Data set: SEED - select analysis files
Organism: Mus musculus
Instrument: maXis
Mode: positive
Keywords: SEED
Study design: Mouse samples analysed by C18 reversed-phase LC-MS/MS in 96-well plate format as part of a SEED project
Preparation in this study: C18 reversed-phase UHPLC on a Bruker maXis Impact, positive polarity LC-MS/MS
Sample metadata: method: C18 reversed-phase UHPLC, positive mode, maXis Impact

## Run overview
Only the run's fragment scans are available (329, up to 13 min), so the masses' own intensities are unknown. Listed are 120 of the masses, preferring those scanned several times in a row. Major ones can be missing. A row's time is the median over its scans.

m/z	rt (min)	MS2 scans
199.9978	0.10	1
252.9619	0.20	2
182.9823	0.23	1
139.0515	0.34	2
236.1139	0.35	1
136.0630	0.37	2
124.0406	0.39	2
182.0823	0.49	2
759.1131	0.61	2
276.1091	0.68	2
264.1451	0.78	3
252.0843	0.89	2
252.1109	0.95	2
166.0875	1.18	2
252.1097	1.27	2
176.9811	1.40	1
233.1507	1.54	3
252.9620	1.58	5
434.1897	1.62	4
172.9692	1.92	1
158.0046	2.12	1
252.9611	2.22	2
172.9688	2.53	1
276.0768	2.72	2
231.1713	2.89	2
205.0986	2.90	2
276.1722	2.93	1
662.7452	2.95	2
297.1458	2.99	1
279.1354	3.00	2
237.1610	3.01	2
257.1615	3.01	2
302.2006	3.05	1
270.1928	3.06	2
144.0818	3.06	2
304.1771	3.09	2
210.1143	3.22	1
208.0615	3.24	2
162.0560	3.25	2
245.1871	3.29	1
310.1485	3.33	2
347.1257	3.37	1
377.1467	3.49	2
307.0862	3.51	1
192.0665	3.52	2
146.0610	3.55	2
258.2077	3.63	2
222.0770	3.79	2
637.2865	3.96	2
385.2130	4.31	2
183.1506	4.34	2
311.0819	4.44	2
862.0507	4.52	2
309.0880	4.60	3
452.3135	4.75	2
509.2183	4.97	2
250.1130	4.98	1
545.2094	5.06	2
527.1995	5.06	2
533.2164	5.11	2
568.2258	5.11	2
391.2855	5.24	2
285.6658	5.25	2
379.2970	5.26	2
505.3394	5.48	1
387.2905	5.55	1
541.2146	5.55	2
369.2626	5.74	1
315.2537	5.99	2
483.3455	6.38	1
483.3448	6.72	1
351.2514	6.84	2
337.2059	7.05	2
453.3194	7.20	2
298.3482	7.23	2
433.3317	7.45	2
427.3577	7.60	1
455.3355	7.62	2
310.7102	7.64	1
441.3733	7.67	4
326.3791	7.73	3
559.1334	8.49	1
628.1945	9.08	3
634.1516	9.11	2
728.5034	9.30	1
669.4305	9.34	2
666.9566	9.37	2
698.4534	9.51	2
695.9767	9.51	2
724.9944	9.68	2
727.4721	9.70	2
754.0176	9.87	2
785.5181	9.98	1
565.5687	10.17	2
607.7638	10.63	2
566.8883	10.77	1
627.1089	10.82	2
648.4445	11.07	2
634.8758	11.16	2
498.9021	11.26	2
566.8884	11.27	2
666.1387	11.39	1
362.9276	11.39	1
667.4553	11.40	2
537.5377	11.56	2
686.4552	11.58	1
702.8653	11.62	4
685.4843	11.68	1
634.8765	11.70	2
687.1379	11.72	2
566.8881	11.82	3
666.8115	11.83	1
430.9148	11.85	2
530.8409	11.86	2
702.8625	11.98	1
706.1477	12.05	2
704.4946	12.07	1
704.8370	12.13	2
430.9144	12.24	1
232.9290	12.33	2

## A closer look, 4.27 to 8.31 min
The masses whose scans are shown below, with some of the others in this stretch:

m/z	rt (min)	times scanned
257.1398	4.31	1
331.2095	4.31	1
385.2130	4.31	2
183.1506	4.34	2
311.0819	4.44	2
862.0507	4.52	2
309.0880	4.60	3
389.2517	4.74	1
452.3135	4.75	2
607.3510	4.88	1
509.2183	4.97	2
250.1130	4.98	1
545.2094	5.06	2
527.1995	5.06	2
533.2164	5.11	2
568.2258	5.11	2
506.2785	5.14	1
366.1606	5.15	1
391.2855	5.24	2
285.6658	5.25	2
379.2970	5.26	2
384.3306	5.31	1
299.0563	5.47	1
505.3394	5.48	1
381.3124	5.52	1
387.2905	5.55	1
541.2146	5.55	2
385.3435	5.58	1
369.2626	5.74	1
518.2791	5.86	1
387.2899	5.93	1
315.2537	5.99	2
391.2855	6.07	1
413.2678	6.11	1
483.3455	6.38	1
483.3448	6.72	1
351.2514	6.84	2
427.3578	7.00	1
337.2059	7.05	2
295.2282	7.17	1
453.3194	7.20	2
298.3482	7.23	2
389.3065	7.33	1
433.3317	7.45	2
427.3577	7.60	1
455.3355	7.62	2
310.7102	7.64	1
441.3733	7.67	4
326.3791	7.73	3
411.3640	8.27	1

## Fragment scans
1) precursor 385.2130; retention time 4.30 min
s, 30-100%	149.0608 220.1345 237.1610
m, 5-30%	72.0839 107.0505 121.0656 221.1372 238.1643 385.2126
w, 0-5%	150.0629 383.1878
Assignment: Ion formula C22H29N2O4+; adduct and structure open.
Annotated peaks: 107.0505 C7H7O+ | 121.0656 C8H9O+ | 149.0608 C9H9O2+ | 220.1345 C13H18NO2+ | 237.1610 C13H21N2O2+ | 385.2126 C22H29N2O4+ (precursor)

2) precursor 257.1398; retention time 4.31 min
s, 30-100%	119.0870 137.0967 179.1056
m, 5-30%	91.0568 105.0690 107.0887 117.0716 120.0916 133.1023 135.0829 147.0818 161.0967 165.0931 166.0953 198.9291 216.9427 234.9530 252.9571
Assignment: Likely formula C13H20O5 ([M+H]+, ion C13H21O5+).
Annotated peaks: 105.0690 C8H9+ | 117.0716 C9H9+ | 119.0870 C9H11+ | 133.1023 C10H13+ | 135.0829 C9H11O+ | 137.0967 C9H13O+ | 147.0818 C10H11O+ | 161.0967 C11H13O+ | 165.0931 C10H13O2+ loss of C3H8O3

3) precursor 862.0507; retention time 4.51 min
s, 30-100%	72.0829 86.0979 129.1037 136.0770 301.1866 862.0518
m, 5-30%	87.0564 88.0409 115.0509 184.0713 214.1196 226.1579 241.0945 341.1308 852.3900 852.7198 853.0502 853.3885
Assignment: Fragments with one fitting formula: 88.0409 C3H6NO2+, 87.0564 C3H7N2O+, 86.0979 C5H12N+, 72.0829 C4H10N+. No confident formula. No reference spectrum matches.

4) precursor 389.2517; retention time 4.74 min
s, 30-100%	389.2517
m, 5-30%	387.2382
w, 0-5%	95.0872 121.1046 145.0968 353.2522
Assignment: Fragments with one fitting formula: 145.0968 C6H13N2O2+, 95.0872 C7H11+. No confident formula. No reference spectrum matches.

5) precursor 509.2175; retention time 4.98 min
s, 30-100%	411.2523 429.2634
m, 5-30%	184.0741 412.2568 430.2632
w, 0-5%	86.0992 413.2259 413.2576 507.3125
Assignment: Likely formula C24H38O8S ([M+Na]+, ion C24H38NaO8S+). Class: Steroids and steroid derivatives.
Structure candidates for C24H38O8S [M+Na]+, most likely first: CC(CCC(=O)O)C1CCC2C3C(O)CC4CC(OS(=O)(=O)O)CCC4(C)C3CC(=O)C12C (in silico): 13% | CC(CCC(=O)O)C1CCC2C3C(OS(=O)(=O)O)CC4CC(=O)CCC4(C)C3CC(O)C12C: 13% | CC(CCC(=O)O)C1CCC2C3C(=O)CC4CC(O)CCC4(C)C3CC(OS(=O)(=O)O)C12C (in silico): 3% | other: 71%
Annotated peaks: 411.2523 C24H36NaO4+ loss of H2O4S | 429.2634 C24H38NaO5+ loss of SO3

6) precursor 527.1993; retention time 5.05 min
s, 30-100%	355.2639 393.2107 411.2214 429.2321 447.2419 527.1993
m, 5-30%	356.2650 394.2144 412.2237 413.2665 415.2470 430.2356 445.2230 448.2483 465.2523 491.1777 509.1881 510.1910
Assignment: Precursor loses H2O to 509.1881, 2 H2O to 491.1777. Formula candidates: C25H37O8P2+ 0.58. The first would be C25H36O8P2 as [M+H]+. Under C25H37O8P2+: peaks explained: 509.1881 C25H35O7P2+, 491.1777 C25H33O6P2+, 415.2470 C25H35O5+, 355.2639 C24H35O2+. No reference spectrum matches.

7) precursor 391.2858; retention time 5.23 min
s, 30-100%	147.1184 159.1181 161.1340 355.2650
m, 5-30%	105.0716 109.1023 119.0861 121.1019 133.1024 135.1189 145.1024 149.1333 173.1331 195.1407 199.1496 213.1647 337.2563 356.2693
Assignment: Likely formula C24H38O4 ([M+H]+, ion C24H39O4+). Class: Steroids and steroid derivatives.
Structure candidates, most likely first: CC(CCC(=O)O)C1CCC2C3CC(=O)C4CC(O)CCC4(C)C3CCC12C as [M+H]+: 16% | 3beta,7beta-Dihydroxychol-5-en-24-oic Acid, CC(CCC(=O)O)C1CCC2C3C(O)C=C4CC(O)CCC4(C)C3CCC12C as [M+H]+: 6% | Muricholic acid, CC(CCC(=O)O)C1CCC2C3C(O)C(O)C4CC(O)CCC4(C)C3CCC12C as [M+H-H2O]+: 4% | 12alpha-hydroxy-3-oxo-5beta-cholan-24-oate, CC(CCC(=O)O)C1CCC2C3CCC4CC(=O)CCC4(C)C3CC(O)C12C as [M+H]+: 4% | other: 70%
Annotated peaks: 105.0716 C8H9+ | 109.1023 C8H13+ | 119.0861 C9H11+ | 121.1019 C9H13+ | 133.1024 C10H13+ | 135.1189 C10H15+ | 145.1024 C11H13+ | 147.1184 C11H15+ | 149.1333 C11H17+ | 159.1181 C12H15+ | 161.1340 C12H17+ | 173.1331 C13H17+ | 195.1407 C12H19O2+ | 199.1496 C15H19+ | 213.1647 C16H21+ | 337.2563 C24H33O+ loss of 3 H2O | 355.2650 C24H35O2+ loss of 2 H2O

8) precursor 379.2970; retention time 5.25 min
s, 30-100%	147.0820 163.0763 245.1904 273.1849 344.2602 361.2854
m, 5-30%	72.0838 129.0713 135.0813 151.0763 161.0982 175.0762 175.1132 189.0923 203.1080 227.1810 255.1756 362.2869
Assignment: Likely formula C22H38N2O3 ([M+H]+, ion C22H39N2O3+).
Annotated peaks: 129.0713 C10H9+ | 135.0813 C9H11O+ | 147.0820 C10H11O+ | 151.0763 C9H11O2+ | 161.0982 C11H13O+ | 163.0763 C10H11O2+ | 175.0762 C11H11O2+ | 175.1132 C12H15O+ | 189.0923 C12H13O2+ | 203.1080 C13H15O2+ | 344.2602 C22H34NO2+ loss of H2O + NH3 | 361.2854 C22H37N2O2+ loss of H2O

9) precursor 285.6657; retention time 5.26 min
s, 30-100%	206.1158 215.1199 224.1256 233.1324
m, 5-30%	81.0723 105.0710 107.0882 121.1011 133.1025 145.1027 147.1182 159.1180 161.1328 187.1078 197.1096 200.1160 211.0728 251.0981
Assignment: No confident formula. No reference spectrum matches.

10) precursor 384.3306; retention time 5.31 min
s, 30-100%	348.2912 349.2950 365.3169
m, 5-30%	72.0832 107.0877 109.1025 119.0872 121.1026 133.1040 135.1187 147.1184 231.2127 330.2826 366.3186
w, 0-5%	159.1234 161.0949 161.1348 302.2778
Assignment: Fragments with one fitting formula: 147.1184 C11H15+, 135.1187 C10H15+, 121.1026 C9H13+, 109.1025 C8H13+, 107.0877 C8H11+. No confident formula. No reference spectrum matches.

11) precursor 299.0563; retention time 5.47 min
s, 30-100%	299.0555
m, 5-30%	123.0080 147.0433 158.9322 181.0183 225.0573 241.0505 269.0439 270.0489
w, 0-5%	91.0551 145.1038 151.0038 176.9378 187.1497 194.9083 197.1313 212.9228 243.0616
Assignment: Best ion formula, uncertain: C16H11O6+. This scan alone may not settle the call.

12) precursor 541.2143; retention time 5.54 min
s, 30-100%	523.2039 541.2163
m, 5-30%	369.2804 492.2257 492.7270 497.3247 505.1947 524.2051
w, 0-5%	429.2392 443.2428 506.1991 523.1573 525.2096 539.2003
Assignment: Precursor loses H2O to 523.2039, 2 H2O to 505.1947. No confident formula. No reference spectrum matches.

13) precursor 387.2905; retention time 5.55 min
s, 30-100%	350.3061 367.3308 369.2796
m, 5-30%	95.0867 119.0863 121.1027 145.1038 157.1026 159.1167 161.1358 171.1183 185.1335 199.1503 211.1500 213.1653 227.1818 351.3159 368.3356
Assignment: Precursor loses H2O to 369.2796, HCl to 351.3159. Fragments with one fitting formula: 121.1027 C9H13+, 95.0867 C7H11+. No confident formula. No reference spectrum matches.

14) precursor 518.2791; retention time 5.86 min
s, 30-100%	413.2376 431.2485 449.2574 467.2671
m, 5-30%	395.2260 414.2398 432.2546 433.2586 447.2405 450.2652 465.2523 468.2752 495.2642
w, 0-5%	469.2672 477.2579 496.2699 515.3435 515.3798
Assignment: Formula candidates: C25H44NO8S+ 0.18. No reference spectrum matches.

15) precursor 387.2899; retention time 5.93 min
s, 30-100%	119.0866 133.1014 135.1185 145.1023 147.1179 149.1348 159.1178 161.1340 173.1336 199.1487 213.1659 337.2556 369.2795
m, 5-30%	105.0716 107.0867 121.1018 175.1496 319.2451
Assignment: Likely COC(=O)CCC(C)C1CCC2C3C(O)C(O)C4CC(O)CCC4(C)C3CCC12C or a close isomer (C25H42O5, [M+H-2H2O]+). Class: Steroids and steroid derivatives.
Structure candidates, most likely first: COC(=O)CCC(C)C1CCC2C3C(O)C(O)C4CC(O)CCC4(C)C3CCC12C as [M+H-2H2O]+: 23% | COC(=O)CCC(C)C1CCC2C3C(O)CC4(O)CC(O)CCC4(C)C3CCC12C as [M+H-2H2O]+: 8% | COC(=O)CCC(C)C1CCC2C3CC(=O)C4CC(O)CCC4(C)C3CCC12C as [M+H-H2O]+: 4% | other: 65%
Annotated peaks: 105.0716 C8H9+ | 107.0867 C8H11+ | 119.0866 C9H11+ | 121.1018 C9H13+ | 133.1014 C10H13+ | 135.1185 C10H15+ | 145.1023 C11H13+ | 147.1179 C11H15+ | 149.1348 C11H17+ | 159.1178 C12H15+ | 161.1340 C12H17+ | 173.1336 C13H17+ | 175.1496 C13H19+ | 199.1487 C15H19+ | 213.1659 C16H21+ | 319.2451 C24H31+ | 337.2556 C24H33O+ | 369.2795 C25H37O2+ loss of H2O

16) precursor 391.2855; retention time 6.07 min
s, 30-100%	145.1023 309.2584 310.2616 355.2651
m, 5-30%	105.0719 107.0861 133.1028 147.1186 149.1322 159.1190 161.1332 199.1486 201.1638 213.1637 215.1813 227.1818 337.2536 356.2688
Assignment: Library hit: 12-Ketolithocholic acid; C24H38O4; [M+H]+; CC(CCC(=O)O)C1CCC2C3CCC4CC(O)CCC4(C)C3CC(=O)C12C. Class: Lipids and lipid-like molecules > Steroids and steroid derivatives.
Annotated peaks: 105.0719 C8H9+ | 107.0861 C8H11+ | 133.1028 C10H13+ | 145.1023 C11H13+ | 147.1186 C11H15+ | 149.1322 C11H17+ | 159.1190 C12H15+ | 161.1332 C12H17+ | 199.1486 C15H19+ | 201.1638 C15H21+ | 213.1637 C16H21+ | 215.1813 C16H23+ | 227.1818 C17H23+ | 309.2584 C23H33+ | 337.2536 C24H33O+ loss of 3 H2O | 355.2651 C24H35O2+ loss of 2 H2O

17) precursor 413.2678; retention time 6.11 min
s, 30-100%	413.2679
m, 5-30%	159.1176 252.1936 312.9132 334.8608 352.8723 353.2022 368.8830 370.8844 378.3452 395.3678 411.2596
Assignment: Elutes with scan 16, and the two masses fit one molecule, C24H38O4, as [M+H]+ there and [M+Na]+ here. So this ion is probably C24H38NaO4+.

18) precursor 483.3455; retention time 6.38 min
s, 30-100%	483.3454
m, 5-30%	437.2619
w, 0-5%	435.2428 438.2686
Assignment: Best ion formula, uncertain: C29H48NaO4+. This ion alone may not settle the call.

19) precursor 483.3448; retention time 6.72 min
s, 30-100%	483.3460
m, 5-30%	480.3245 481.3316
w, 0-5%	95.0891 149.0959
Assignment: Best ion formula, uncertain: C29H48NaO4+. This ion alone may not settle the call.

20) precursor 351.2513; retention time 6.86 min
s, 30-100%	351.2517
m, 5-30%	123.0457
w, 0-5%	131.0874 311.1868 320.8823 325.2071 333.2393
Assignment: Tentatively the lipid FA 18:1;O2 methyl ester (C19H36O4, [M+Na]+). This ion alone may not settle the call.
Annotated peaks: 123.0457 C7H7O2+ | 131.0874 C10H11+ | 333.2393 C19H34NaO3+ loss of H2O | 351.2517 C19H36NaO4+ (precursor)

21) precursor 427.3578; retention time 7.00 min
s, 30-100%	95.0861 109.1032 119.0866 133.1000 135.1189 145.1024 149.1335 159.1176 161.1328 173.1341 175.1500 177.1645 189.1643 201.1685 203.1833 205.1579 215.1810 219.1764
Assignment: Ion formula C29H47O2+; adduct and structure open.
Annotated peaks: 95.0861 C7H11+ | 109.1032 C8H13+ | 119.0866 C9H11+ | 135.1189 C10H15+ | 145.1024 C11H13+ | 149.1335 C11H17+ | 159.1176 C12H15+ | 161.1328 C12H17+ | 173.1341 C13H17+ | 175.1500 C13H19+ | 177.1645 C13H21+ | 189.1643 C14H21+ | 215.1810 C16H23+ | 219.1764 C15H23O+

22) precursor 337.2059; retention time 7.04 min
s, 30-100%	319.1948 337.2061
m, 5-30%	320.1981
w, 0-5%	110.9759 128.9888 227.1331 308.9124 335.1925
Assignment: Likely formula C19H29ClN2O ([M+H]+, ion C19H30ClN2O+). This scan alone may not settle the call.
Structure candidates for C19H29ClN2O [M+H]+, most likely first: CN1CCN(CC(c2cccc(Cl)c2)C2(O)CCCCC2)CC1: 37% | other: 63%
Annotated peaks: 110.9759 C4ClN2+ | 227.1331 C12H20ClN2+ | 319.1948 C19H28ClN2+ loss of H2O | 337.2061 C19H30ClN2O+ (precursor)

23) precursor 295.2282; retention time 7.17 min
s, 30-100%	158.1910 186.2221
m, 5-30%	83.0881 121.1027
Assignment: Best ion formula, uncertain: C18H31O3+. This ion alone may not settle the call. Some main peaks are unassigned, so the spectrum may be mixed.

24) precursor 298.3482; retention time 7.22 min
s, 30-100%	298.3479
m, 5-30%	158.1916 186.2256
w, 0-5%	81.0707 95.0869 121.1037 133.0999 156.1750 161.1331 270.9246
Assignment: Ion formula C20H44N+; adduct and structure open.

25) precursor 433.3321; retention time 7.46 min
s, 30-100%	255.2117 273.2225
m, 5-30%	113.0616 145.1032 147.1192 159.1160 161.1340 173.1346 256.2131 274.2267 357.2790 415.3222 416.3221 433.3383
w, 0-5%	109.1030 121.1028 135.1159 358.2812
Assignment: Tentatively Barbourgenin, CC1C2C(CC3C4CCC5CC(O)CCC5(C)C4CCC32C)OC12CCC(CO)CO2 or a related isomer (C27H44O4, [M+H]+).
Annotated peaks: 113.0616 C6H9O2+ | 145.1032 C11H13+ | 147.1192 C11H15+ | 161.1340 C12H17+ | 173.1346 C13H17+ | 255.2117 C19H27+ | 273.2225 C19H29O+ | 357.2790 C24H37O2+ loss of C3H8O2 | 415.3222 C27H43O3+ loss of H2O | 433.3383 C27H45O4+ (precursor)

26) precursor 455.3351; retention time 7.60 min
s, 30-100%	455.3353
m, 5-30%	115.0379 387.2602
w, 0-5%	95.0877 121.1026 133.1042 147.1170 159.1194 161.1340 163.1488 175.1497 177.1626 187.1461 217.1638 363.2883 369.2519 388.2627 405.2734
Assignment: Likely formula C24H48O6 ([M+Na]+, ion C24H48NaO6+). This scan alone may not settle the call.
Annotated peaks: 95.0877 C7H11+ | 115.0379 C3H8NaO3+ | 121.1026 C9H13+ | 159.1194 C12H15+ | 161.1340 C12H17+ | 163.1488 C12H19+ | 175.1497 C13H19+ | 455.3353 C24H48NaO6+ (precursor)

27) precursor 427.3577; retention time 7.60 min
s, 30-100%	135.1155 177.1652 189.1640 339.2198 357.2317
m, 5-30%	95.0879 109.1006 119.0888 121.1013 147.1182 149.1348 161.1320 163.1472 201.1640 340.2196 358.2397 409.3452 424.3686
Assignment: Best ion formula, uncertain: C29H47O2+. The call may need more than this one scan.

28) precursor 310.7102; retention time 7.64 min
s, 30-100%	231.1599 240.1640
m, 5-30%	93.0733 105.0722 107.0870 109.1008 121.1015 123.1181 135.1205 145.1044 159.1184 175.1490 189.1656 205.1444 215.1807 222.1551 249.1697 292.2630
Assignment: Fragments with one fitting formula: 107.0870 C8H11+. No confident formula. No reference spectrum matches.

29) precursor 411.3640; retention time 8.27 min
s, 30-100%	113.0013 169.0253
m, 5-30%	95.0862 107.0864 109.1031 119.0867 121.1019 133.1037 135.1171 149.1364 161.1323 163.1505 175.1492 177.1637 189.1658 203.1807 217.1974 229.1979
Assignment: Ion formula C29H47O+; adduct and structure open. Class: Prenol lipids. This scan alone may not settle the call.
Annotated peaks: 95.0862 C7H11+ | 107.0864 C8H11+ | 109.1031 C8H13+ | 119.0867 C9H11+ | 121.1019 C9H13+ | 133.1037 C10H13+ | 135.1171 C10H15+ | 161.1323 C12H17+ | 163.1505 C12H19+ | 175.1492 C13H19+ | 177.1637 C13H21+ | 189.1658 C14H21+ | 203.1807 C15H23+ | 217.1974 C16H25+ | 229.1979 C17H25+

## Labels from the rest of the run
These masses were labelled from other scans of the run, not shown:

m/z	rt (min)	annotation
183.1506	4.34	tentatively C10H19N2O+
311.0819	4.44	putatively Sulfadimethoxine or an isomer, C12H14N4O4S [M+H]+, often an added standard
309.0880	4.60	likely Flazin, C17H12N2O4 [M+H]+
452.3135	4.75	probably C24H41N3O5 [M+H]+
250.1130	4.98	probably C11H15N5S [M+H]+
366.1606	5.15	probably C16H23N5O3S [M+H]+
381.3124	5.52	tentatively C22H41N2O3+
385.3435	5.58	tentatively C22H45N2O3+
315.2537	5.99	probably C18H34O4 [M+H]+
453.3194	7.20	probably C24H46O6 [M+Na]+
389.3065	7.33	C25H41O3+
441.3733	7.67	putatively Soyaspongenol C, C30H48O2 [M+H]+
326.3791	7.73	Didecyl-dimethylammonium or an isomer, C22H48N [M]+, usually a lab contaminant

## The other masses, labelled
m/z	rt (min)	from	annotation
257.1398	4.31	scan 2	probably C13H20O5 [M+H]+
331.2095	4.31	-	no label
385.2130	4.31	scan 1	C22H29N2O4+
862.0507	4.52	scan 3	no label
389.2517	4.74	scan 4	no label
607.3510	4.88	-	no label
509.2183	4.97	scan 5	probably C24H38O8S [M+Na]+
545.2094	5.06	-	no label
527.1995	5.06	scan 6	no label
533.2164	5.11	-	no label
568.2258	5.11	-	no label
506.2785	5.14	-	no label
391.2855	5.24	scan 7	probably C24H38O4 [M+H]+
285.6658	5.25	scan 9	no label
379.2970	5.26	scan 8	probably C22H38N2O3 [M+H]+
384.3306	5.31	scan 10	no label
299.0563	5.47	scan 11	tentatively C16H11O6+
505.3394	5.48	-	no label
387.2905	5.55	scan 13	no label
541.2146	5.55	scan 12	no label
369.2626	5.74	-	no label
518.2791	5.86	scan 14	no label
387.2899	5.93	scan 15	likely COC(=O)CCC(C)C1CCC2C3C(O)C(O)C4CC(O)CCC4(C)C3CCC12C or an isomer, C25H42O5 [M+H-2H2O]+
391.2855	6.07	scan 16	putatively 12-Ketolithocholic acid, C24H38O4 [M+H]+
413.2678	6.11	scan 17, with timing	probably [M+Na]+ of the molecule that gives 391.2855 (putatively 12-Ketolithocholic acid)
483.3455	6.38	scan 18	tentatively C29H48NaO4+
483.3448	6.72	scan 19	tentatively C29H48NaO4+
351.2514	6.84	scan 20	tentatively FA 18:1;O2 methyl ester, C19H36O4 [M+Na]+
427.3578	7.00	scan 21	C29H47O2+
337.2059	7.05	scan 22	probably C19H29ClN2O [M+H]+
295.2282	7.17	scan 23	tentatively C18H31O3+ (the spectrum may be mixed)
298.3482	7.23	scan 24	probably C20H44N+
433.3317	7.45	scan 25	tentatively Barbourgenin or an isomer, C27H44O4 [M+H]+
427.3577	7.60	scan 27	tentatively C29H47O2+
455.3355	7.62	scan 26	probably C24H48O6 [M+Na]+
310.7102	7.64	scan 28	no label
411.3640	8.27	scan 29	probably C29H47O+

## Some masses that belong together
- At 6.07 min, 2 masses probably come from one molecule, putatively 12-Ketolithocholic acid (C24H38O4): 391.2855 [M+H]+ and 413.2678 [M+Na]+.